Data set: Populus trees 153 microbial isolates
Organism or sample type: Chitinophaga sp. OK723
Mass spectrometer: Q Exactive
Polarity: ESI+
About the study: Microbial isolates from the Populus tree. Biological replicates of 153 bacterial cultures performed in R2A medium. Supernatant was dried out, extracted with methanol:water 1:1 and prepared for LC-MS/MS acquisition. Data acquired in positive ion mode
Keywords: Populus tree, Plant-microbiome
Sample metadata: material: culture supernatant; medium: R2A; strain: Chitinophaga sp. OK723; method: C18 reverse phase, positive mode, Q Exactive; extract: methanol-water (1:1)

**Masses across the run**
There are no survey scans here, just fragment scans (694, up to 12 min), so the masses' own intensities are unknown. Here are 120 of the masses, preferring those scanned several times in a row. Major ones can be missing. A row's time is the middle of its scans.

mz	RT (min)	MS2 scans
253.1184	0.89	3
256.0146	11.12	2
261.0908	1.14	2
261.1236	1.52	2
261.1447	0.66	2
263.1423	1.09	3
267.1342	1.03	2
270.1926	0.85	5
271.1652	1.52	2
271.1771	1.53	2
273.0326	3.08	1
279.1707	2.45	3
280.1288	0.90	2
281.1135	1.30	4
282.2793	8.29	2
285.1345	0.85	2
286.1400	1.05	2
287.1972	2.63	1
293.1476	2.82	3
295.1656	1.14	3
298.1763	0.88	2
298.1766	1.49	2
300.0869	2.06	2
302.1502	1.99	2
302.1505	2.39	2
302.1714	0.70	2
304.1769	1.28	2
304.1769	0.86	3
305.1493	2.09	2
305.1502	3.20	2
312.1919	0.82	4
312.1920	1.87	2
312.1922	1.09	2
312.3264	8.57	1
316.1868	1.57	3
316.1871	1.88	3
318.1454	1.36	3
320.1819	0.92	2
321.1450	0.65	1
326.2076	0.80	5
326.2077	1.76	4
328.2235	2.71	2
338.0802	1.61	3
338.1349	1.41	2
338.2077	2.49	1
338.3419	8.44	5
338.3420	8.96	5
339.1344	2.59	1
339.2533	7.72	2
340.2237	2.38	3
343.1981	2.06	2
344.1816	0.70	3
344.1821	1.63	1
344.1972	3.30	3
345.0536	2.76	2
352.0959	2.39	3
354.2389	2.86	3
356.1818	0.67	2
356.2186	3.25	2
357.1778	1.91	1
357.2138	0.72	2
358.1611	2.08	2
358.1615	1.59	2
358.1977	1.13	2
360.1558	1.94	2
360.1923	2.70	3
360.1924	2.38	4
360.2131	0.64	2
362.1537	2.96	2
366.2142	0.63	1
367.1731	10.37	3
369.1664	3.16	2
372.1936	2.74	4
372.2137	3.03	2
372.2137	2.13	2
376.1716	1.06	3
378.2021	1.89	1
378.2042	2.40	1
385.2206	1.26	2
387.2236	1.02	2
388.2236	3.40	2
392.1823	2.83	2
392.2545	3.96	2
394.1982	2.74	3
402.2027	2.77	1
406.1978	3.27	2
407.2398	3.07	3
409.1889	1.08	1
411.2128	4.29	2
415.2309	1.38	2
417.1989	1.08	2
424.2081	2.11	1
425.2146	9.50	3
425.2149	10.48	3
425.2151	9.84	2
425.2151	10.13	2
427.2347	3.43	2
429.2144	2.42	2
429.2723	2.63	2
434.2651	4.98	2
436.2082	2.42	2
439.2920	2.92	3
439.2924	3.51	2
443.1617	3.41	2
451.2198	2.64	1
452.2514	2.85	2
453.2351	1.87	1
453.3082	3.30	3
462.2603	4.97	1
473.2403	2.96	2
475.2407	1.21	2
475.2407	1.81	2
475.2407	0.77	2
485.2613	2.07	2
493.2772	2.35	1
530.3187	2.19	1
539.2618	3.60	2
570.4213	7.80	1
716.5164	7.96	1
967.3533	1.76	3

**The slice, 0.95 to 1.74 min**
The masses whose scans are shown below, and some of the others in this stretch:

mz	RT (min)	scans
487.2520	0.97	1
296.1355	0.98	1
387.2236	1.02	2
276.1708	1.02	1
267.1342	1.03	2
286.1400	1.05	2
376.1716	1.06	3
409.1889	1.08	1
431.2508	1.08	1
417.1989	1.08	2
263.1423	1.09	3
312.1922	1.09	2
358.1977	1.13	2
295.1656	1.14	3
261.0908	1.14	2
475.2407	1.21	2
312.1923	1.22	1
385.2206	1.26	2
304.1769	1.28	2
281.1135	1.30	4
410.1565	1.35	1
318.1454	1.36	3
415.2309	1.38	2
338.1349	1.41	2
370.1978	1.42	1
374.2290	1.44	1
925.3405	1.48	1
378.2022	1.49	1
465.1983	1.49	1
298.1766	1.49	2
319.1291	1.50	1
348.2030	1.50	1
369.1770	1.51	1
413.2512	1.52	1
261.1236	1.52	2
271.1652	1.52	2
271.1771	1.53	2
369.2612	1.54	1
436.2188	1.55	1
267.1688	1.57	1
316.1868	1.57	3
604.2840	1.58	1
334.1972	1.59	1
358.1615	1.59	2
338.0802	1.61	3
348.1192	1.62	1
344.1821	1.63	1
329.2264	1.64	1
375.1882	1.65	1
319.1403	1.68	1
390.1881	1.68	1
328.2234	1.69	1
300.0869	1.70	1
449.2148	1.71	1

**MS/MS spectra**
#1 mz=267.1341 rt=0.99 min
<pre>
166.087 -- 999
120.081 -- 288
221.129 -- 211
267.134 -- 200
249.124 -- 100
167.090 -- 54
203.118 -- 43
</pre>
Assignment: Precursor loses H2O to 249.124, CH2O2 to 221.129. Likely H-Thr-Phe-OH, CC(O)C(N)C(=O)NC(Cc1ccccc1)C(=O)O or a close isomer (C13H18N2O4, [M+H]+). Confidence 0.84. Class: Carboxylic acids and derivatives.

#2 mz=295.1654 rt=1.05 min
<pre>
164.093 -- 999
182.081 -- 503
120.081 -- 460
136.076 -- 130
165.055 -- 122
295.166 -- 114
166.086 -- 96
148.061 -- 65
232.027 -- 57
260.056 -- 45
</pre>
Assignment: Ion C15H23N2O4+, likely [M+H]+ of C15H22N2O4; structure open. Confidence 0.85.

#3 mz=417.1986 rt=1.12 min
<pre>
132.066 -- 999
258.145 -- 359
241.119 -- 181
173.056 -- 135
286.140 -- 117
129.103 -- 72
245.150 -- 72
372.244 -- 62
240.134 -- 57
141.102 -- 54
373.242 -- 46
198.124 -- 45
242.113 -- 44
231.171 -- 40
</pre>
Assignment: Ion C17H29N4O8+, likely [M+H]+ of C17H28N4O8; structure open. Confidence 0.98.
Chance of each structure for C17H28N4O8 [M+H]+:
CCC(C)C(NC(=O)C(CC(=O)O)NC(=O)CN)C(=O)N1CC(O)CC1C(=O)O (in silico) 15%
none of these 85%

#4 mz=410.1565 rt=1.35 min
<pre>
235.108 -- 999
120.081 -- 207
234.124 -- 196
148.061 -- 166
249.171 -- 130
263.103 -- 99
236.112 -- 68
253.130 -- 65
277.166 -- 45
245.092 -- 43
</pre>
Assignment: Precursor loses C6H8O6 to 234.124. Tentative composition C18H24N3O8+. Confidence 0.53.

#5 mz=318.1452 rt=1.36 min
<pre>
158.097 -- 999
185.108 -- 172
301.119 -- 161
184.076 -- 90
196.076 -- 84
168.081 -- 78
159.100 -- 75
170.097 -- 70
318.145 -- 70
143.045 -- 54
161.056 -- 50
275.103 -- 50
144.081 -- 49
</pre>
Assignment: Ion C16H20N3O4+, likely [M+H]+ of C16H19N3O4; structure open. Confidence 1.00. Class: Harmala alkaloids.
Chance of each structure for C16H19N3O4 [M+H]+:
CC1NC(C(=O)NC(CO)C(=O)O)Cc2c1[nH]c1ccccc21 (in silico) 14%
none of these 86%

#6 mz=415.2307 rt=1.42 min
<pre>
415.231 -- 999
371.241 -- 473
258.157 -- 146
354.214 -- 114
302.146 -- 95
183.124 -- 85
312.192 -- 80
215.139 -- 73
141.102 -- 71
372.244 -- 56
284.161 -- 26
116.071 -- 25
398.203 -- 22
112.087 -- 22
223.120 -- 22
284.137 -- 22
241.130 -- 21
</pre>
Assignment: Precursor loses CO2 to 371.241. Small ions: 141.102 C7H13N2O+, 116.071 C5H10NO2+. Formula candidates: C17H31N6O6+, score 0.55. If right, neutral C17H30N6O6, [M+H]+. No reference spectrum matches.

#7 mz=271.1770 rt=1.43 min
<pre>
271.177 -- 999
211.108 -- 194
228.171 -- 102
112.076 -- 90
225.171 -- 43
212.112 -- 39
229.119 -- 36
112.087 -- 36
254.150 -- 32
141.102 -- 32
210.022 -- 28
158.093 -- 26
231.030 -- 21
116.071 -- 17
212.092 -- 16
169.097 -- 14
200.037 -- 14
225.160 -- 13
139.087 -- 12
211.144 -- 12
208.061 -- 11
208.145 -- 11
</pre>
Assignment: Formula C12H22N4O3 ([M+H]+), rings plus double bonds: 4. No structure assigned.

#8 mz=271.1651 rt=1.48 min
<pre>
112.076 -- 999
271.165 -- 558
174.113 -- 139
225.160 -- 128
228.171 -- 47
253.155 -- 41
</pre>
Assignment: Ion C13H23N2O4+, likely [M+H]+ of C13H22N2O4; structure open. Confidence 0.98. Class: Carboxylic acids and derivatives.

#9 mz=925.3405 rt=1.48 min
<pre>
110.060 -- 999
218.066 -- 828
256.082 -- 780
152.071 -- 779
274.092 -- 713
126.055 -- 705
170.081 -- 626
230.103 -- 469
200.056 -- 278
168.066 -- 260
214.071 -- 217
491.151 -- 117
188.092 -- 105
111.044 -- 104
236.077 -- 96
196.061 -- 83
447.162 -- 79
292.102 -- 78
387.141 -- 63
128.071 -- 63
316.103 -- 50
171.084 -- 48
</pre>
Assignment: Small ions: 170.081 C8H12NO3+, 168.066 C8H10NO3+, 152.071 C8H10NO2+, 126.055 C6H8NO2+, 110.060 C6H8NO+. No confident formula. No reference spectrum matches.

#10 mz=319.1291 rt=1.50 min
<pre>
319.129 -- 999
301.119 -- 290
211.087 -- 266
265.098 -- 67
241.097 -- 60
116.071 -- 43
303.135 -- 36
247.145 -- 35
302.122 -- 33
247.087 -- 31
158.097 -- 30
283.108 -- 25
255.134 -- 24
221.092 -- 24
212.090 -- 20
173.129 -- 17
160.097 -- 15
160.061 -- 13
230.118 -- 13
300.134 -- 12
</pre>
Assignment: Tentative composition C16H19N2O5+. Confidence 0.65.

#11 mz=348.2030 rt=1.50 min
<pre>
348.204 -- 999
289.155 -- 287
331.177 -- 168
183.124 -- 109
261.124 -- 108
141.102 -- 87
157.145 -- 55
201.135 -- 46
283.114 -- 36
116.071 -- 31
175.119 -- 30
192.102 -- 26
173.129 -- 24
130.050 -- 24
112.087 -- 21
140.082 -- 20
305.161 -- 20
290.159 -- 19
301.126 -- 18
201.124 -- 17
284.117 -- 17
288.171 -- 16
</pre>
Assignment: Best formula C17H25N5O3 as [M+H]+; not identified further.

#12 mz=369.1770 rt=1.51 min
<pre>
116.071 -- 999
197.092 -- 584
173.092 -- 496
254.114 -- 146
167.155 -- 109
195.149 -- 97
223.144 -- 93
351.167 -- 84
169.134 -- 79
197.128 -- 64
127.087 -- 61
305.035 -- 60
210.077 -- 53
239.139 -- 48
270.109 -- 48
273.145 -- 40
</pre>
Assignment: Tentative composition C16H25N4O6+. Confidence 0.85.

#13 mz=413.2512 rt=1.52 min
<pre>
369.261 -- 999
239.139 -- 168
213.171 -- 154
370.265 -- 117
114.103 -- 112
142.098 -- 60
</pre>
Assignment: Precursor loses CO2 to 369.261. Tentative composition C18H33N6O5+. This scan alone may not settle the call. Confidence 0.64.

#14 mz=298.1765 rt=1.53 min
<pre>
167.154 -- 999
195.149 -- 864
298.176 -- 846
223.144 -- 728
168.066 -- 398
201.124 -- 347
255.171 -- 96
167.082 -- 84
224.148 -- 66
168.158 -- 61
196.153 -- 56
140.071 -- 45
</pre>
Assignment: Tentative composition C14H24N3O4+. Confidence 0.52.

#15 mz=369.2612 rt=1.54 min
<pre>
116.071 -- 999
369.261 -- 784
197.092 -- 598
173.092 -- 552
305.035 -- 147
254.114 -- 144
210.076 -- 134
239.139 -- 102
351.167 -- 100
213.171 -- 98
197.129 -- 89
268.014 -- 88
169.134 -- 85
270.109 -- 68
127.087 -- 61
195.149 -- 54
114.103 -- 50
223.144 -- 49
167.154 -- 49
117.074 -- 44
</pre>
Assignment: Small ions: 169.134 C9H17N2O+, 127.087 C6H11N2O+, 116.071 C5H10NO2+. Formula candidates: C17H33N6O3+, score 0.08. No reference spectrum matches.

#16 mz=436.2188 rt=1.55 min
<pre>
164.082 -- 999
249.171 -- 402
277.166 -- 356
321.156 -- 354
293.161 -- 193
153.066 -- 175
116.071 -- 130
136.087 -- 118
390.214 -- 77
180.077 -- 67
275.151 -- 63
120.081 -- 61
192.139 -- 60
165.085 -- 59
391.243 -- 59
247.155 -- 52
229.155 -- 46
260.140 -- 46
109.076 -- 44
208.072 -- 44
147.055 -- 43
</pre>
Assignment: Ion C20H30N5O6+, likely [M+H]+ of C20H29N5O6; structure open. Confidence 0.96. Class: Carboxylic acids and derivatives.

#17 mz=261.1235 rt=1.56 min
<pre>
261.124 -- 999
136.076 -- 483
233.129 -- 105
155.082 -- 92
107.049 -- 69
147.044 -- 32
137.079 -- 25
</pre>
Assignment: Formula C14H16N2O3, ion [M+H]+. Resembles cyclo(tyrosyl-prolyl) (O=C1C(Cc2ccc(O)cc2)N=C(O)C2CCCN12) but not peak for peak; possibly an isomer. Compound class: Organic acids and derivatives / Carboxylic acids and derivatives.

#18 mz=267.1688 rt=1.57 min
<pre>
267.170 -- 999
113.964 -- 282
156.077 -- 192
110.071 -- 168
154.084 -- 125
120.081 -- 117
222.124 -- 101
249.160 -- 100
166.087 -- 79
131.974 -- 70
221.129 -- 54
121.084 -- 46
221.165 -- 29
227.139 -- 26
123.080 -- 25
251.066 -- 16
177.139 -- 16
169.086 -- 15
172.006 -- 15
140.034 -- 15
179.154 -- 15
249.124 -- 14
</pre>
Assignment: Small ions: 140.034 C6H6NO3+, 123.080 C8H11O+, 120.081 C8H10N+. Commonly read as 120.081 (phenylalanine immonium), though other structures fit. No confident formula. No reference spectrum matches.

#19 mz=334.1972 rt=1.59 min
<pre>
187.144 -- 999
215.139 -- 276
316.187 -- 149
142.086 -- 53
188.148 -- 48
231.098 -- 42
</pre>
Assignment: Ion C14H28N3O6+, likely [M+H]+ of C14H27N3O6; structure open. Confidence 0.95. Class: Polypeptides.
Chance of each structure for C14H27N3O6 [M+H]+:
Thr-Leu-Thr, CC(C)CC(NC(=O)C(N)C(C)O)C(=O)NC(C(=O)O)C(C)O 19%
Thr-Ile-Thr, CCC(C)C(NC(=O)C(N)C(C)O)C(=O)NC(C(=O)O)C(C)O 11%
none of these 70%

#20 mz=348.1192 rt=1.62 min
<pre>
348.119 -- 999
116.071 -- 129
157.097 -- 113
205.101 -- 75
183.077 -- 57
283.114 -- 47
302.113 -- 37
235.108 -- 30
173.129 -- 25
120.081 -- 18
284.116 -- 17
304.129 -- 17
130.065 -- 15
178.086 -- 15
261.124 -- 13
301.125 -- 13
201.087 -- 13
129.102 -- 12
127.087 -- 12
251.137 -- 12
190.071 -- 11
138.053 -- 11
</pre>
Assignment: Precursor loses CO2 to 304.129, CH2O2 to 302.113. Tentative composition C16H18N3O6+. Confidence 0.60.

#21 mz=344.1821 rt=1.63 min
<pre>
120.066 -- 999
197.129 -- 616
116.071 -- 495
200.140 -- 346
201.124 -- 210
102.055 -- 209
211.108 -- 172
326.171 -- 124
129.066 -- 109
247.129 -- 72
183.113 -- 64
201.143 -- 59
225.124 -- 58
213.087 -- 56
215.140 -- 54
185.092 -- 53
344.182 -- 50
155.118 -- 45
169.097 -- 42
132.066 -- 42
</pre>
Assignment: Ion C15H26N3O6+, likely [M+H]+ of C15H25N3O6; structure open. Confidence 0.96.

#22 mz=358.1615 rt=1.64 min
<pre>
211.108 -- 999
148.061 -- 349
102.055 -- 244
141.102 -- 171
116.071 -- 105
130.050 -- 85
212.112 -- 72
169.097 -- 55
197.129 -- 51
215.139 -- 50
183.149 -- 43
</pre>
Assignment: Tentative composition C15H24N3O7+. Confidence 0.53.

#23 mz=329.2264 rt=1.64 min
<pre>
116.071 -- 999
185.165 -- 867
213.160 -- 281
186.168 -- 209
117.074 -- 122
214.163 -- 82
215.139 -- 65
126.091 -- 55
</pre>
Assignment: [M+H]+ of C16H29N3O4; a weak lead is Ile-Val-Pro, CCC(C)C(N)C(=O)NC(C(=O)N1CCCC1C(=O)O)C(C)C or something close to it. Confidence 0.51. Class: Carboxylic acids and derivatives. The selected precursor is its M+1 isotope peak.

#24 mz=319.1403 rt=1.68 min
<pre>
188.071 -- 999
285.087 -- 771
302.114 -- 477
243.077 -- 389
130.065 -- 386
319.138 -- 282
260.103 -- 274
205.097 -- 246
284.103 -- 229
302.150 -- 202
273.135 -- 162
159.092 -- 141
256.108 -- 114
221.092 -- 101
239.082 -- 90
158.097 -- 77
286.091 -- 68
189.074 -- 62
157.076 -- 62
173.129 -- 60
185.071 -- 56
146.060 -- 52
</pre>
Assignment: Precursor loses NH3 to 302.114, H2O + NH3 to 284.103, CH2O2 to 273.135. [M+H]+ of C15H18N4O4; a weak lead is Asn-Trp, NC(=O)CC(N)C(=O)NC(Cc1c[nH]c2ccccc12)C(=O)O or something close to it. Confidence 0.53. Class: Carboxylic acids and derivatives.

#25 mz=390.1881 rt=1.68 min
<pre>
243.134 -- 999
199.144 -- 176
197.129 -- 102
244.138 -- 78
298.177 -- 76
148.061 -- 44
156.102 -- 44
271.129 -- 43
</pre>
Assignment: Tentative composition C16H28N3O8+. This ion alone may not settle the call. Confidence 0.61.

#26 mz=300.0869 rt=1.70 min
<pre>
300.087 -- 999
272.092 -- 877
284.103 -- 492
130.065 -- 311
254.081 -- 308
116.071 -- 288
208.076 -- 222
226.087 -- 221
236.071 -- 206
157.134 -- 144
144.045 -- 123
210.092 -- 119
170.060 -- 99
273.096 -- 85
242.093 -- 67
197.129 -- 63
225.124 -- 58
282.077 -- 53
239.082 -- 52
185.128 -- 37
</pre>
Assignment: Precursor loses CO to 272.092, CH2O2 to 254.081, CH2O2 + H2O to 236.071, C2H2O3 to 226.087. Ion C16H14NO5+, likely [M+H]+ of C16H13NO5; structure open. Confidence 0.85.

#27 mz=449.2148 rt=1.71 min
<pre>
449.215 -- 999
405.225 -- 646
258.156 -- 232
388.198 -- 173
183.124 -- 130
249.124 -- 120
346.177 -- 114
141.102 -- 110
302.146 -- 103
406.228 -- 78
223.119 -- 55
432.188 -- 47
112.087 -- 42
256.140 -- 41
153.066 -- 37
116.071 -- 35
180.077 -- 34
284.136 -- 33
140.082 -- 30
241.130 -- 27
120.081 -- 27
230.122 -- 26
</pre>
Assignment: Ion C20H29N6O6+, likely [M+H]+ of C20H28N6O6; structure open. Confidence 0.97.

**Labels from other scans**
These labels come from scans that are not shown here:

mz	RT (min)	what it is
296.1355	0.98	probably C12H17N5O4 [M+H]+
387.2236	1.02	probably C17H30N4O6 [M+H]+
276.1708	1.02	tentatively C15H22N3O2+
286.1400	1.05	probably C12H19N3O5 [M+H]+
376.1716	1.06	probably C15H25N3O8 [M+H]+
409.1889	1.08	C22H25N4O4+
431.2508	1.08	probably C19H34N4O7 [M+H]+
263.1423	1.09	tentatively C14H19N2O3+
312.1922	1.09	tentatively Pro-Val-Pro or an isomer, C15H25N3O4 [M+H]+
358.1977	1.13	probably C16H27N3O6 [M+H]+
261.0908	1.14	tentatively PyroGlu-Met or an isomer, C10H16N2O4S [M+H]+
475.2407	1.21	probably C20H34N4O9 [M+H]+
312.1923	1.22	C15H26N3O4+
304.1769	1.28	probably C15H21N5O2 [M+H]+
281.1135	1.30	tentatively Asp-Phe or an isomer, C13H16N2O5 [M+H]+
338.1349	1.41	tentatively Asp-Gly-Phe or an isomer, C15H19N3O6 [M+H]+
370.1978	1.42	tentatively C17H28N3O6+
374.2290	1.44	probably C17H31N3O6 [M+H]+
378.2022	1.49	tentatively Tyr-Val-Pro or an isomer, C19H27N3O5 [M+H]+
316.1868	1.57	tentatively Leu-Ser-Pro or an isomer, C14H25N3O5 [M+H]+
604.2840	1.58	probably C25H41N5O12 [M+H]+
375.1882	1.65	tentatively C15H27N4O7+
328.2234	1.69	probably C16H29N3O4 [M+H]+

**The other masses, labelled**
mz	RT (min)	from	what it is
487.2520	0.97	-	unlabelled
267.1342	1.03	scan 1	likely H-Thr-Phe-OH or an isomer, C13H18N2O4 [M+H]+
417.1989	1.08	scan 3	probably C17H28N4O8 [M+H]+
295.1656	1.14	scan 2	probably C15H22N2O4 [M+H]+
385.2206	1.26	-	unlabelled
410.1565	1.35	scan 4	tentatively C18H24N3O8+
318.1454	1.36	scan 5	probably C16H19N3O4 [M+H]+
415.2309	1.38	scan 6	unlabelled
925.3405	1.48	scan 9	unlabelled
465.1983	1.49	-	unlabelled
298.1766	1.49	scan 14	tentatively C14H24N3O4+
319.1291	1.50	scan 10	tentatively C16H19N2O5+
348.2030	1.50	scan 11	probably C17H25N5O3 [M+H]+
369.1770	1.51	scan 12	tentatively C16H25N4O6+
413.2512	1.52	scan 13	tentatively C18H33N6O5+
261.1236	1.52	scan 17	tentatively cyclo(tyrosyl-prolyl) or an isomer, C14H16N2O3 [M+H]+
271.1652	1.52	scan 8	probably C13H22N2O4 [M+H]+
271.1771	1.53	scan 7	probably C12H22N4O3 [M+H]+
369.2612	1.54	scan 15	unlabelled
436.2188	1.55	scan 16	probably C20H29N5O6 [M+H]+
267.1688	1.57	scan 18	unlabelled
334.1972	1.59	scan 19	probably C14H27N3O6 [M+H]+
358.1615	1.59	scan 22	tentatively C15H24N3O7+
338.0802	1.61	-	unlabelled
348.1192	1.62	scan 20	tentatively C16H18N3O6+
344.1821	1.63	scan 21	probably C15H25N3O6 [M+H]+
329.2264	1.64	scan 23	perhaps an isotope peak of C16H30N3O4+
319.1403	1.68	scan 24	tentatively Asn-Trp or an isomer, C15H18N4O4 [M+H]+
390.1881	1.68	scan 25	tentatively C16H28N3O8+
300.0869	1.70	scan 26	probably C16H13NO5 [M+H]+
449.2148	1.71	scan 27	probably C20H28N6O6 [M+H]+